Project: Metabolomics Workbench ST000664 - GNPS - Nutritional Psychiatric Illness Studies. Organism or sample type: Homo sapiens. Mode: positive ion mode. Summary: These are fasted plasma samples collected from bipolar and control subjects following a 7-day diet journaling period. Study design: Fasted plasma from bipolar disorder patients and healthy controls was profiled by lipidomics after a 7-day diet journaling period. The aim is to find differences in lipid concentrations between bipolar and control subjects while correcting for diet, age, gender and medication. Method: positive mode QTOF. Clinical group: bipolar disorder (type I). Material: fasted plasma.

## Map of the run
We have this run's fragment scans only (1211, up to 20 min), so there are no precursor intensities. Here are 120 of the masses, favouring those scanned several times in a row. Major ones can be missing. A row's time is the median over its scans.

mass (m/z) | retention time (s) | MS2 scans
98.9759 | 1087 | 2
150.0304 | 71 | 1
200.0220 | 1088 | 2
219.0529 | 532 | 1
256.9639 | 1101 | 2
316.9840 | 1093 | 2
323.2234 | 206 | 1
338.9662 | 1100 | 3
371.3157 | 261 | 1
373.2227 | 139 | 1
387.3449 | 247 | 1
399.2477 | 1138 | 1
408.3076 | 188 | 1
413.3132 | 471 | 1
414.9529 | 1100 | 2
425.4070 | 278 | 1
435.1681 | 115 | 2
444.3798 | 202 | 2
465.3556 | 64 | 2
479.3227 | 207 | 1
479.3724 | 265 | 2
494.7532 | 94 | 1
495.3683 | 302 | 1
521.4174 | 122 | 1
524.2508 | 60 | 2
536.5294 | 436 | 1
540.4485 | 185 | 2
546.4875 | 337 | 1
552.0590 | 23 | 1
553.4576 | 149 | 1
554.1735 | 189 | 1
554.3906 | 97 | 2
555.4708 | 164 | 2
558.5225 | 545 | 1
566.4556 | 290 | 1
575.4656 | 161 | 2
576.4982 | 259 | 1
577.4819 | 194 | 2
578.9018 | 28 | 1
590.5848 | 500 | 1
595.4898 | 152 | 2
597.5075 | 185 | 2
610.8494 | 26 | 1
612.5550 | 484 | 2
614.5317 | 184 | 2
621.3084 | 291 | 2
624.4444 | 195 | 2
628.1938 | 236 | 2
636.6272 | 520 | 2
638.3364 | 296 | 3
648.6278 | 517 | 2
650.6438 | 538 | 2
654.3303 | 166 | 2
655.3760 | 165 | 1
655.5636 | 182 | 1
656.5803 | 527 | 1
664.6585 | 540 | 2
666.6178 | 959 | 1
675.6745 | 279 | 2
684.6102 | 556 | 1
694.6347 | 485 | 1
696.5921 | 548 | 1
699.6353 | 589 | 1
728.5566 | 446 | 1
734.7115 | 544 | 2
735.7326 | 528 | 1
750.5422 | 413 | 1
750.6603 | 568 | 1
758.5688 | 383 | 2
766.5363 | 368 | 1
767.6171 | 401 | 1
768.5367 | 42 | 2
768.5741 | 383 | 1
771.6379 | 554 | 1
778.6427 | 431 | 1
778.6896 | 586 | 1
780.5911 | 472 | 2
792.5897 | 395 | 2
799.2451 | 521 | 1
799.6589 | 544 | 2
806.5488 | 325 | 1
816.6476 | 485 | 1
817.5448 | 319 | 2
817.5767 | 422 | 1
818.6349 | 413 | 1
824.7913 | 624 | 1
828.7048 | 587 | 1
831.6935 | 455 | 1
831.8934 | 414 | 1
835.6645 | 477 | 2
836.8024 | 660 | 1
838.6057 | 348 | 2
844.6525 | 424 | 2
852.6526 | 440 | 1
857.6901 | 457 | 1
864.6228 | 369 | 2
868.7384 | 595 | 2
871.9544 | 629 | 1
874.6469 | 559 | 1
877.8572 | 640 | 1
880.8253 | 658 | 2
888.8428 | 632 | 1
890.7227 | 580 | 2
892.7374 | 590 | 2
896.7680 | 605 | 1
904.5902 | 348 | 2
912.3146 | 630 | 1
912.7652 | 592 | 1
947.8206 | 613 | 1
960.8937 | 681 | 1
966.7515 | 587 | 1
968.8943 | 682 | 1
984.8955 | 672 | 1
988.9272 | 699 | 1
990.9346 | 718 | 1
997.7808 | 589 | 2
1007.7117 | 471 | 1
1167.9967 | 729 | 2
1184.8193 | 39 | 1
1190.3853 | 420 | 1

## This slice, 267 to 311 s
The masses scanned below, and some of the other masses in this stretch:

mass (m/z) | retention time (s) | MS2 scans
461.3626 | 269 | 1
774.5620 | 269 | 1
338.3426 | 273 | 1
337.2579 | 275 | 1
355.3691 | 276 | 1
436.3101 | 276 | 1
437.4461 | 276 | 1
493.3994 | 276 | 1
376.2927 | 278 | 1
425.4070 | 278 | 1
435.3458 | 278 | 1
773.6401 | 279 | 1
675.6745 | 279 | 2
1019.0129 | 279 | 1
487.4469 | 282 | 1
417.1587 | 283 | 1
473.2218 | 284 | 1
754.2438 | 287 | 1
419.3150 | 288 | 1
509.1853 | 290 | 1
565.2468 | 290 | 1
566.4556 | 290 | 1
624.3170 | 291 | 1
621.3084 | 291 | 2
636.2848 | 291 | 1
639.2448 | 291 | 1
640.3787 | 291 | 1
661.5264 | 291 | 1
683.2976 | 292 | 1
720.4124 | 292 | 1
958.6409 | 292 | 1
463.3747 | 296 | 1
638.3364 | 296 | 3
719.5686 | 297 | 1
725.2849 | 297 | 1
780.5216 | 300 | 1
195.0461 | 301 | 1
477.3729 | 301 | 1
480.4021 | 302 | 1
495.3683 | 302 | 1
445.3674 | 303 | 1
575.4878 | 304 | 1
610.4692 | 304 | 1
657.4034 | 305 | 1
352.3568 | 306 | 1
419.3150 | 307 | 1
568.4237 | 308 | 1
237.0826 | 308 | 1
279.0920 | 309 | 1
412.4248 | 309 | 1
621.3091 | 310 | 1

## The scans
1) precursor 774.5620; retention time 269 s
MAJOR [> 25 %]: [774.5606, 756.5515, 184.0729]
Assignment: Likely the lipid PC 34:2;O (C42H80NO9P, [M+H]+).
Peaks: 184.0729 = C5H15NO4P+; 756.5515 = C42H79NO8P+ loss of H2O; 774.5606 = C42H81NO9P+ precursor

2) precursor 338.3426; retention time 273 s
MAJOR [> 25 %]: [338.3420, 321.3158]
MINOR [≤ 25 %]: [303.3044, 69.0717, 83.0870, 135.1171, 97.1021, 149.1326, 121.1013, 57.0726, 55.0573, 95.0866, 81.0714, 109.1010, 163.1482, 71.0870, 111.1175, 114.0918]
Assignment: The ion is C22H44NO+. Class: Fatty Acyls.
Peaks: 95.0866 = C7H11+; 97.1021 = C7H13+; 109.1010 = C8H13+; 111.1175 = C8H15+; 114.0918 = C6H12NO+; 121.1013 = C9H13+; 135.1171 = C10H15+; 149.1326 = C11H17+; 163.1482 = C12H19+; 303.3044 = C22H39+ loss of H2O + NH3; 321.3158 = C22H41O+ loss of NH3; 338.3420 = C22H44NO+ precursor

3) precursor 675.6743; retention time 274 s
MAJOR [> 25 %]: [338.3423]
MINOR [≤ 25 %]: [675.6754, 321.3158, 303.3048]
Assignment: The ion is C44H87N2O2+. Class: Fatty Acyls.
Peaks: 303.3048 = C22H39+; 321.3158 = C22H41O+; 338.3423 = C22H44NO+; 675.6754 = C44H87N2O2+ precursor

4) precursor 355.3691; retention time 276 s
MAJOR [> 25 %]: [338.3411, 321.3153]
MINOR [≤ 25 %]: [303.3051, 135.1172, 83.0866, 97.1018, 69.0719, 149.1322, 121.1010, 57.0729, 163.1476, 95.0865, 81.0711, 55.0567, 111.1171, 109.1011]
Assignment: Ion formula probably C22H47N2O+.
Peaks: 83.0866 = C6H11+; 97.1018 = C7H13+; 121.1010 = C9H13+; 135.1172 = C10H15+; 149.1322 = C11H17+; 338.3411 = C22H44NO+ loss of NH3

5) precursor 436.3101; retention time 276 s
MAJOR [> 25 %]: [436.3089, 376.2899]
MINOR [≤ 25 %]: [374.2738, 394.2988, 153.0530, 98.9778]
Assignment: Losses from the precursor: C2H2O to 394.2988, C2H4O2 to 376.2899.

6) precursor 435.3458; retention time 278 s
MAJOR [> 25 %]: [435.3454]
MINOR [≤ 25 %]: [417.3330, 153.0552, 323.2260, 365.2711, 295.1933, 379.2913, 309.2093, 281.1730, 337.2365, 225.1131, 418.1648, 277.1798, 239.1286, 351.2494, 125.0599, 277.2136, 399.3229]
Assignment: The ion is C27H47O4+. This scan alone may not settle the call.

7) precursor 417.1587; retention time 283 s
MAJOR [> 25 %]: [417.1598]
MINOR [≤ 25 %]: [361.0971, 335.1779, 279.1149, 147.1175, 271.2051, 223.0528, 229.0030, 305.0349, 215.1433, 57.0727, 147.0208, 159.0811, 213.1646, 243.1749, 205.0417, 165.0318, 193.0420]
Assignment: [M+H]+ of C19H30O6P2, probably CC(C)(C)c1ccc(OP2OCC3(COP(O)OC3)CO2)c(C(C)(C)C)c1. Class: Benzene and substituted derivatives.
Ranked candidates for C19H30O6P2 [M+H]+: CC(C)(C)c1ccc(OP2OCC3(COP(O)OC3)CO2)c(C(C)(C)C)c1 (0.79); other (0.21)
Peaks: 147.0208 = C5H8O3P+; 147.1175 = C11H15+; 159.0811 = C11H11O+; 213.1646 = C16H21+; 215.1433 = C15H19O+; 223.0528 = C11H12O3P+; 229.0030 = C5H11O6P2+ (piece *OP1OCC2(COP(O)OC2)CO1); 243.1749 = C17H23O+; 279.1149 = C15H20O3P+; 305.0349 = C11H15O6P2+; 335.1779 = C19H28O3P+ loss of H3O3P; 361.0971 = C15H23O6P2+ loss of C4H8; 417.1598 = C19H31O6P2+ precursor

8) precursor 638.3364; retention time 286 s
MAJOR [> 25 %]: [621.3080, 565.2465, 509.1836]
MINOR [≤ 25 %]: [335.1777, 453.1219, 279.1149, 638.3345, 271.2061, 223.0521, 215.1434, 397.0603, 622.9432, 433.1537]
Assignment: Ion formula probably C33H54NO7P2+.
Ranked candidates for C33H50O7P2 [M+NH4]+: CC(C)(C)c1ccc(OP2OCC3(CO2)COP(=O)(Oc2ccc(C(C)(C)C)cc2C(C)(C)C)OC3)c(C(C)(C)C)c1 (0.39); other (0.61)
Peaks: 215.1434 = C15H19O+; 223.0521 = C11H12O3P+; 271.2061 = C19H27O+; 279.1149 = C15H20O3P+; 397.0603 = C17H19O7P2+; 453.1219 = C21H27O7P2+; 509.1836 = C25H35O7P2+; 565.2465 = C29H43O7P2+ loss of C4H11N; 621.3080 = C33H51O7P2+ loss of NH3; 638.3345 = C33H54NO7P2+ precursor

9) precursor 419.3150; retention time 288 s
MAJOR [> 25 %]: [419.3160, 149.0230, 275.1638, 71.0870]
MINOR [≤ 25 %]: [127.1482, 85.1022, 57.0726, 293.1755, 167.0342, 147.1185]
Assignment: [M+H]+ of C26H42O4; a weak lead is Diisononyl phthalate, CC(C)CCCCCCOC(=O)c1ccccc1C(=O)OCCCCCCC(C)C or something close to it. Class: Benzene and substituted derivatives.
Peaks: 85.1022 = C6H13+; 127.1482 = C9H19+; 149.0230 = C8H5O3+; 167.0342 = C8H7O4+; 275.1638 = C17H23O3+; 293.1755 = C17H25O4+; 419.3160 = C26H43O4+ precursor

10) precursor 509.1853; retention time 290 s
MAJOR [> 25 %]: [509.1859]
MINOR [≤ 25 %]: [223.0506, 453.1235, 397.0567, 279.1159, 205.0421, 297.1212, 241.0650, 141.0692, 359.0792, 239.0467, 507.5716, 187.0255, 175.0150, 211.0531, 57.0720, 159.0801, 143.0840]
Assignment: Likely metal adduct ion.

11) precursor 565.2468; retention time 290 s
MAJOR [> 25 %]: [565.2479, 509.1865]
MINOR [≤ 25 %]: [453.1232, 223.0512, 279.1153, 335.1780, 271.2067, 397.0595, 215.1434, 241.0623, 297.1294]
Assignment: Ion formula probably C29H43O7P2+.
Peaks: 215.1434 = C15H19O+; 271.2067 = C19H27O+; 397.0595 = C17H19O7P2+; 453.1232 = C21H27O7P2+; 509.1865 = C25H35O7P2+ loss of C4H8; 565.2479 = C29H43O7P2+ precursor

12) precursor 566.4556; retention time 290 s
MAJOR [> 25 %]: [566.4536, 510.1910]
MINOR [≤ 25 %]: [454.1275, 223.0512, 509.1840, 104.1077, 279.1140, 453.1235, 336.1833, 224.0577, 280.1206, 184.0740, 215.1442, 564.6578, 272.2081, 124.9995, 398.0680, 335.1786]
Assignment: Ion formula probably C30H65NO6P+.

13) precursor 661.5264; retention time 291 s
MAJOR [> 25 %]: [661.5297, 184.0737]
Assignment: sphingomyelin; SM 31:1;O2; C36H73N2O6P; [M+H]+.
Peaks: 184.0737 = C5H15NO4P+; 661.5297 = C36H74N2O6P+ precursor

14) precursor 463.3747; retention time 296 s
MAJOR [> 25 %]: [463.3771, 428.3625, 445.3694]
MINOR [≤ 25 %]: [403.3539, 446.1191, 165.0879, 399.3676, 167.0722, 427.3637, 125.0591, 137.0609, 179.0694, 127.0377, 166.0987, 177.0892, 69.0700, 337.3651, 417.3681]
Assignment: Ion formula probably C29H51O4+. This scan alone may not settle the call.
Ranked candidates for C29H50O4 [M+H]+: CC(=O)C12OC(C)(CCCC(C)CCCC(C)CCCC(C)C)CCC1(O)C(=O)C(C)=C2C (0.13); Alpha-Tocospiro A, CC(=O)C1(O)C(C)=C(C)C(=O)C12CCC(C)(CCCC(C)CCCC(C)CCCC(C)C)O2 (0.11); CC1=C2CCC(C)(CCCC(C)CCCC(C)CCCC(C)C)OC23OC3(C)C(C)(O)C1=O (0.03); other (0.73)
Peaks: 69.0700 = C5H9+; 125.0591 = C7H9O2+; 137.0609 = C8H9O2+; 166.0987 = C10H14O2+•; 179.0694 = C10H11O3+; 428.3625 = C29H48O2+•; 445.3694 = C29H49O3+ loss of H2O; 463.3771 = C29H51O4+ precursor

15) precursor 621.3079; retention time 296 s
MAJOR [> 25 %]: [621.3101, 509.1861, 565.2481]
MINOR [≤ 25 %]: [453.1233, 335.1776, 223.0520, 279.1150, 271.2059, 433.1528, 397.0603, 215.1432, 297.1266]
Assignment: Ion C33H51O7P2+, likely [M+H]+ of C33H50O7P2; structure open. Class: Benzene and substituted derivatives.
Peaks: 215.1432 = C15H19O+; 223.0520 = C11H12O3P+; 271.2059 = C19H27O+; 279.1150 = C15H20O3P+; 397.0603 = C17H19O7P2+; 433.1528 = C19H31O7P2+; 453.1233 = C21H27O7P2+; 509.1861 = C25H35O7P2+; 565.2481 = C29H43O7P2+ loss of C4H8; 621.3101 = C33H51O7P2+ precursor

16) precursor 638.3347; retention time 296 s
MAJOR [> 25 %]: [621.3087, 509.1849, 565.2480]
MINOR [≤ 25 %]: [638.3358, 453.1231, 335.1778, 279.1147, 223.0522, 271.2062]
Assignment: Ion formula probably C33H54NO7P2+.
Ranked candidates for C33H50O7P2 [M+NH4]+: CC(C)(C)c1ccc(OP2OCC3(CO2)COP(=O)(Oc2ccc(C(C)(C)C)cc2C(C)(C)C)OC3)c(C(C)(C)C)c1 (0.39); other (0.61)
Peaks: 223.0522 = C11H12O3P+; 271.2062 = C19H27O+; 279.1147 = C15H20O3P+; 453.1231 = C21H27O7P2+; 509.1849 = C25H35O7P2+; 565.2480 = C29H43O7P2+ loss of C4H11N; 621.3087 = C33H51O7P2+ loss of NH3; 638.3358 = C33H54NO7P2+ precursor

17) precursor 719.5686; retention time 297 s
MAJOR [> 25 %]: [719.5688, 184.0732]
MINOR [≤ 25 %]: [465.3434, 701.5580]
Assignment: Ion C39H80N2O7P+, likely [M+H]+ of C39H79N2O7P; structure open.
Peaks: 184.0732 = C5H15NO4P+; 465.3434 = C23H50N2O5P+; 701.5580 = C39H78N2O6P+ loss of H2O; 719.5688 = C39H80N2O7P+ precursor

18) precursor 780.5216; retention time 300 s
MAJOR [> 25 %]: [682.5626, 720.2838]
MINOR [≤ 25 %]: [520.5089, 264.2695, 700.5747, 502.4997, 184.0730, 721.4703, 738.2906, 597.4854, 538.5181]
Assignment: Ion C40H78NO11S+, likely [M+H]+ of C40H77NO11S; structure open. Class: Sphingolipids.
Peaks: 264.2695 = C18H34N+; 502.4997 = C34H64NO+; 520.5089 = C34H66NO2+; 682.5626 = C40H76NO7+ loss of H2O4S; 700.5747 = C40H78NO8+ loss of SO3

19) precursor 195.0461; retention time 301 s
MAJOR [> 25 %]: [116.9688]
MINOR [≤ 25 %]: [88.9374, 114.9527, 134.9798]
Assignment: Likely inorganic or metal-containing ion.

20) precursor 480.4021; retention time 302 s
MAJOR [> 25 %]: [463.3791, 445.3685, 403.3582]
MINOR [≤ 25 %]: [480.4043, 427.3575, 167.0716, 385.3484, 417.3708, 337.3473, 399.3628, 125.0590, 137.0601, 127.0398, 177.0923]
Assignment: Ion C29H54NO4+, likely [M+NH4]+ of C29H50O4; structure open.
Ranked candidates for C29H50O4 [M+NH4]+: CC1=C(CCC(C)(O)CCCC(C)CCCC(C)CCCC(C)C)C(=O)C2(C)OC2(C)C1=O (0.16); Alpha-Tocospiro A, CC(=O)C1(O)C(C)=C(C)C(=O)C12CCC(C)(CCCC(C)CCCC(C)CCCC(C)C)O2 (0.15); CC1=C(C)C(=O)C2(CCC(C)(O)CCCC(C)CCCC(C)CCCC(C)C)OC2(C)C1=O (0.10); CC1=C2CCC(C)(CCCC(C)CCCC(C)CCCC(C)C)OC23OC3(C)C(C)(O)C1=O (0.07); CC(=O)C12OC(C)(CCCC(C)CCCC(C)CCCC(C)C)CCC1(O)C(=O)C(C)=C2C (0.05); other (0.47)
Peaks: 125.0590 = C7H9O2+; 127.0398 = C6H7O3+; 137.0601 = C8H9O2+; 167.0716 = C9H11O3+; 337.3473 = C23H45O+; 385.3484 = C27H45O+; 399.3628 = C28H47O+; 403.3582 = C27H47O2+ loss of C2H7NO2; 417.3708 = C28H49O2+ loss of CH5NO2; 427.3575 = C29H47O2+ loss of 2 H2O + NH3; 445.3685 = C29H49O3+ loss of H2O + NH3; 463.3791 = C29H51O4+ loss of NH3; 480.4043 = C29H54NO4+ precursor

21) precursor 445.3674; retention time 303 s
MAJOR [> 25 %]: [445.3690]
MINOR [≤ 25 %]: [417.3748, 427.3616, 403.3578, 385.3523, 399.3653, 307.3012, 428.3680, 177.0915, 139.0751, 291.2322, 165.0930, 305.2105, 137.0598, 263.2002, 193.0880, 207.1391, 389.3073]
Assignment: The ion is C29H49O3+.
Ranked candidates for C29H48O3 [M+H]+: CC(=O)Oc1cc(C)c2c(c1)CCC(C)(CCCC(C)CCCC(C)CCCC(C)C)O2 (0.10); CC(=CCC1=C(C)C(=O)C2(C)OC2(C)C1=O)CCCC(C)CCCC(C)CCCC(C)C (0.04); other (0.86)
Peaks: 137.0598 = C8H9O2+; 139.0751 = C8H11O2+; 177.0915 = C11H13O2+; 207.1391 = C13H19O2+; 263.2002 = C17H27O2+; 291.2322 = C19H31O2+; 305.2105 = C19H29O3+; 307.3012 = C21H39O+; 389.3073 = C25H41O3+ loss of C4H8; 399.3653 = C28H47O+ loss of CH2O2; 403.3578 = C27H47O2+ loss of C2H2O; 417.3748 = C28H49O2+ loss of CO; 428.3680 = C29H48O2+•; 445.3690 = C29H49O3+ precursor

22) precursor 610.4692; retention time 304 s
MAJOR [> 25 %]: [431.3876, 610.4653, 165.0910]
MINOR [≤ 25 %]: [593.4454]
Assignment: [M+NH4]+ of C35H60O7; a weak lead is Cc1c(C)c2c(c(C)c1OC1OC(CO)C(O)C(O)C1O)CCC(C)(CCCC(C)CCCC(C)CCCC(C)C)O2 or something close to it. Class: Prenol lipids.
Peaks: 165.0910 = C10H13O2+; 431.3876 = C29H51O2+; 593.4454 = C35H61O7+ loss of NH3; 610.4653 = C35H64NO7+ precursor

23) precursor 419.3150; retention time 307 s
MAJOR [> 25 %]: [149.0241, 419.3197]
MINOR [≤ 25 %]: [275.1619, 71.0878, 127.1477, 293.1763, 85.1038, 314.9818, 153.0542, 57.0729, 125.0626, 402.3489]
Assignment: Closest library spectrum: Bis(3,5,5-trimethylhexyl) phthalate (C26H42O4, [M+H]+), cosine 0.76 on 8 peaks; too weak to name it. Ranked ion formulas (unconfirmed): C26H43O4+, score 0.57. If right, neutral C26H42O4, [M+H]+. Under C26H43O4+: fragment formulas: 293.1763 C17H25O4+, 153.0542 C8H9O3+, 149.0241 C8H5O3+, 127.1477 C9H19+.

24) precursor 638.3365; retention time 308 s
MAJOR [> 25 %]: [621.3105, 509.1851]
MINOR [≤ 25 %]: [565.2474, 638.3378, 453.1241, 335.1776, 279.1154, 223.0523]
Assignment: Ion formula probably C33H54NO7P2+.
Ranked candidates for C33H50O7P2 [M+NH4]+: CC(C)(C)c1ccc(OP2OCC3(CO2)COP(=O)(Oc2ccc(C(C)(C)C)cc2C(C)(C)C)OC3)c(C(C)(C)C)c1 (0.39); other (0.61)
Peaks: 453.1241 = C21H27O7P2+; 509.1851 = C25H35O7P2+; 565.2474 = C29H43O7P2+ loss of C4H11N; 621.3105 = C33H51O7P2+ loss of NH3; 638.3378 = C33H54NO7P2+ precursor

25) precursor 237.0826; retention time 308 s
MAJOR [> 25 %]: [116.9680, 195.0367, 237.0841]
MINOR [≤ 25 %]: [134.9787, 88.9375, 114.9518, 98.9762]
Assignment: Likely inorganic or metal-containing ion.

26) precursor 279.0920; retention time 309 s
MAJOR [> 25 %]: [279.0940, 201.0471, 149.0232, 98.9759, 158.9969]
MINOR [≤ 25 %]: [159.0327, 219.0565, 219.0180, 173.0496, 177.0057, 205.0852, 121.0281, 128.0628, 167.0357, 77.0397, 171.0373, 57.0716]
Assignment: [M+H]+ of C18H15OP: Triphenylphosphine oxide, O=P(c1ccccc1)(c1ccccc1)c1ccccc1, or an isomer much like it.

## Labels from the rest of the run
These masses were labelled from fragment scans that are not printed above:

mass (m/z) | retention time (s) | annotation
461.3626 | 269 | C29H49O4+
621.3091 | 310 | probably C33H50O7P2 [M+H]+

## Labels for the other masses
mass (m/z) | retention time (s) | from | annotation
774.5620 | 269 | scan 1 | likely PC 34:2;O, C42H80NO9P [M+H]+
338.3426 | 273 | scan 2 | C22H44NO+
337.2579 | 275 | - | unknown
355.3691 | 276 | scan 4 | tentatively C22H47N2O+
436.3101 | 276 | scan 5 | unknown
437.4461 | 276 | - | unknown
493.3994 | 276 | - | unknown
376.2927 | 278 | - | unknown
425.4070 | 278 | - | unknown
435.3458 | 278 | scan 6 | probably C27H47O4+
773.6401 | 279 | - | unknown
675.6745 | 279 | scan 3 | C44H87N2O2+
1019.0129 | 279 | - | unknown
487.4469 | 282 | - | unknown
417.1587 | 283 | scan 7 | likely CC(C)(C)c1ccc(OP2OCC3(COP(O)OC3)CO2)c(C(C)(C)C)c1, C19H30O6P2 [M+H]+, usually a lab contaminant
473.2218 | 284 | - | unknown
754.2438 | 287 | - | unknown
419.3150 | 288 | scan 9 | tentatively Diisononyl phthalate or an isomer, C26H42O4 [M+H]+, usually a lab contaminant
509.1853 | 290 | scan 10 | probably a metal adduct ion
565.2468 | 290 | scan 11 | tentatively C29H43O7P2+
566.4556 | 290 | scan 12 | tentatively C30H65NO6P+
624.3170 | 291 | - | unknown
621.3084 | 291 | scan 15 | probably C33H50O7P2 [M+H]+
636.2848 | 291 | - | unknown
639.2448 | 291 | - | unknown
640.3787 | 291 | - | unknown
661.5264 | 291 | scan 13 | SM 31:1;O2, C36H73N2O6P [M+H]+
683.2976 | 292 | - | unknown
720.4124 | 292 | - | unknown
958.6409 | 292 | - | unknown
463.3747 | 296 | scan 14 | tentatively C29H51O4+
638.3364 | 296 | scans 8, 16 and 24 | tentatively C33H54NO7P2+
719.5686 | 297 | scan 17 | probably C39H79N2O7P [M+H]+
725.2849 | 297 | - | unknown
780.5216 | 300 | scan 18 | probably C40H77NO11S [M+H]+
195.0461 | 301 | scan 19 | probably an inorganic or metal-containing ion
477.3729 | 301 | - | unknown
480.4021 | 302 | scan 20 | probably C29H50O4 [M+NH4]+
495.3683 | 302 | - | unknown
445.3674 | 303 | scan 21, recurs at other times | C29H49O3+ (perhaps background, or a peak's tail)
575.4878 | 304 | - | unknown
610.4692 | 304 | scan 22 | tentatively Cc1c(C)c2c(c(C)c1OC1OC(CO)C(O)C(O)C1O)CCC(C)(CCCC(C)CCCC(C)CCCC(C)C)O2 or an isomer, C35H60O7 [M+NH4]+
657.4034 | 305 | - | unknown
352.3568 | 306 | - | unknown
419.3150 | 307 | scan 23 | unknown
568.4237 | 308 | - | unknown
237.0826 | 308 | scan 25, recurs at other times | probably an inorganic or metal-containing ion (perhaps background, or a peak's tail)
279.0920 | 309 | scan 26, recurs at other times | likely Triphenylphosphine oxide or an isomer, C18H15OP [M+H]+, usually a lab contaminant (perhaps background, or a peak's tail)
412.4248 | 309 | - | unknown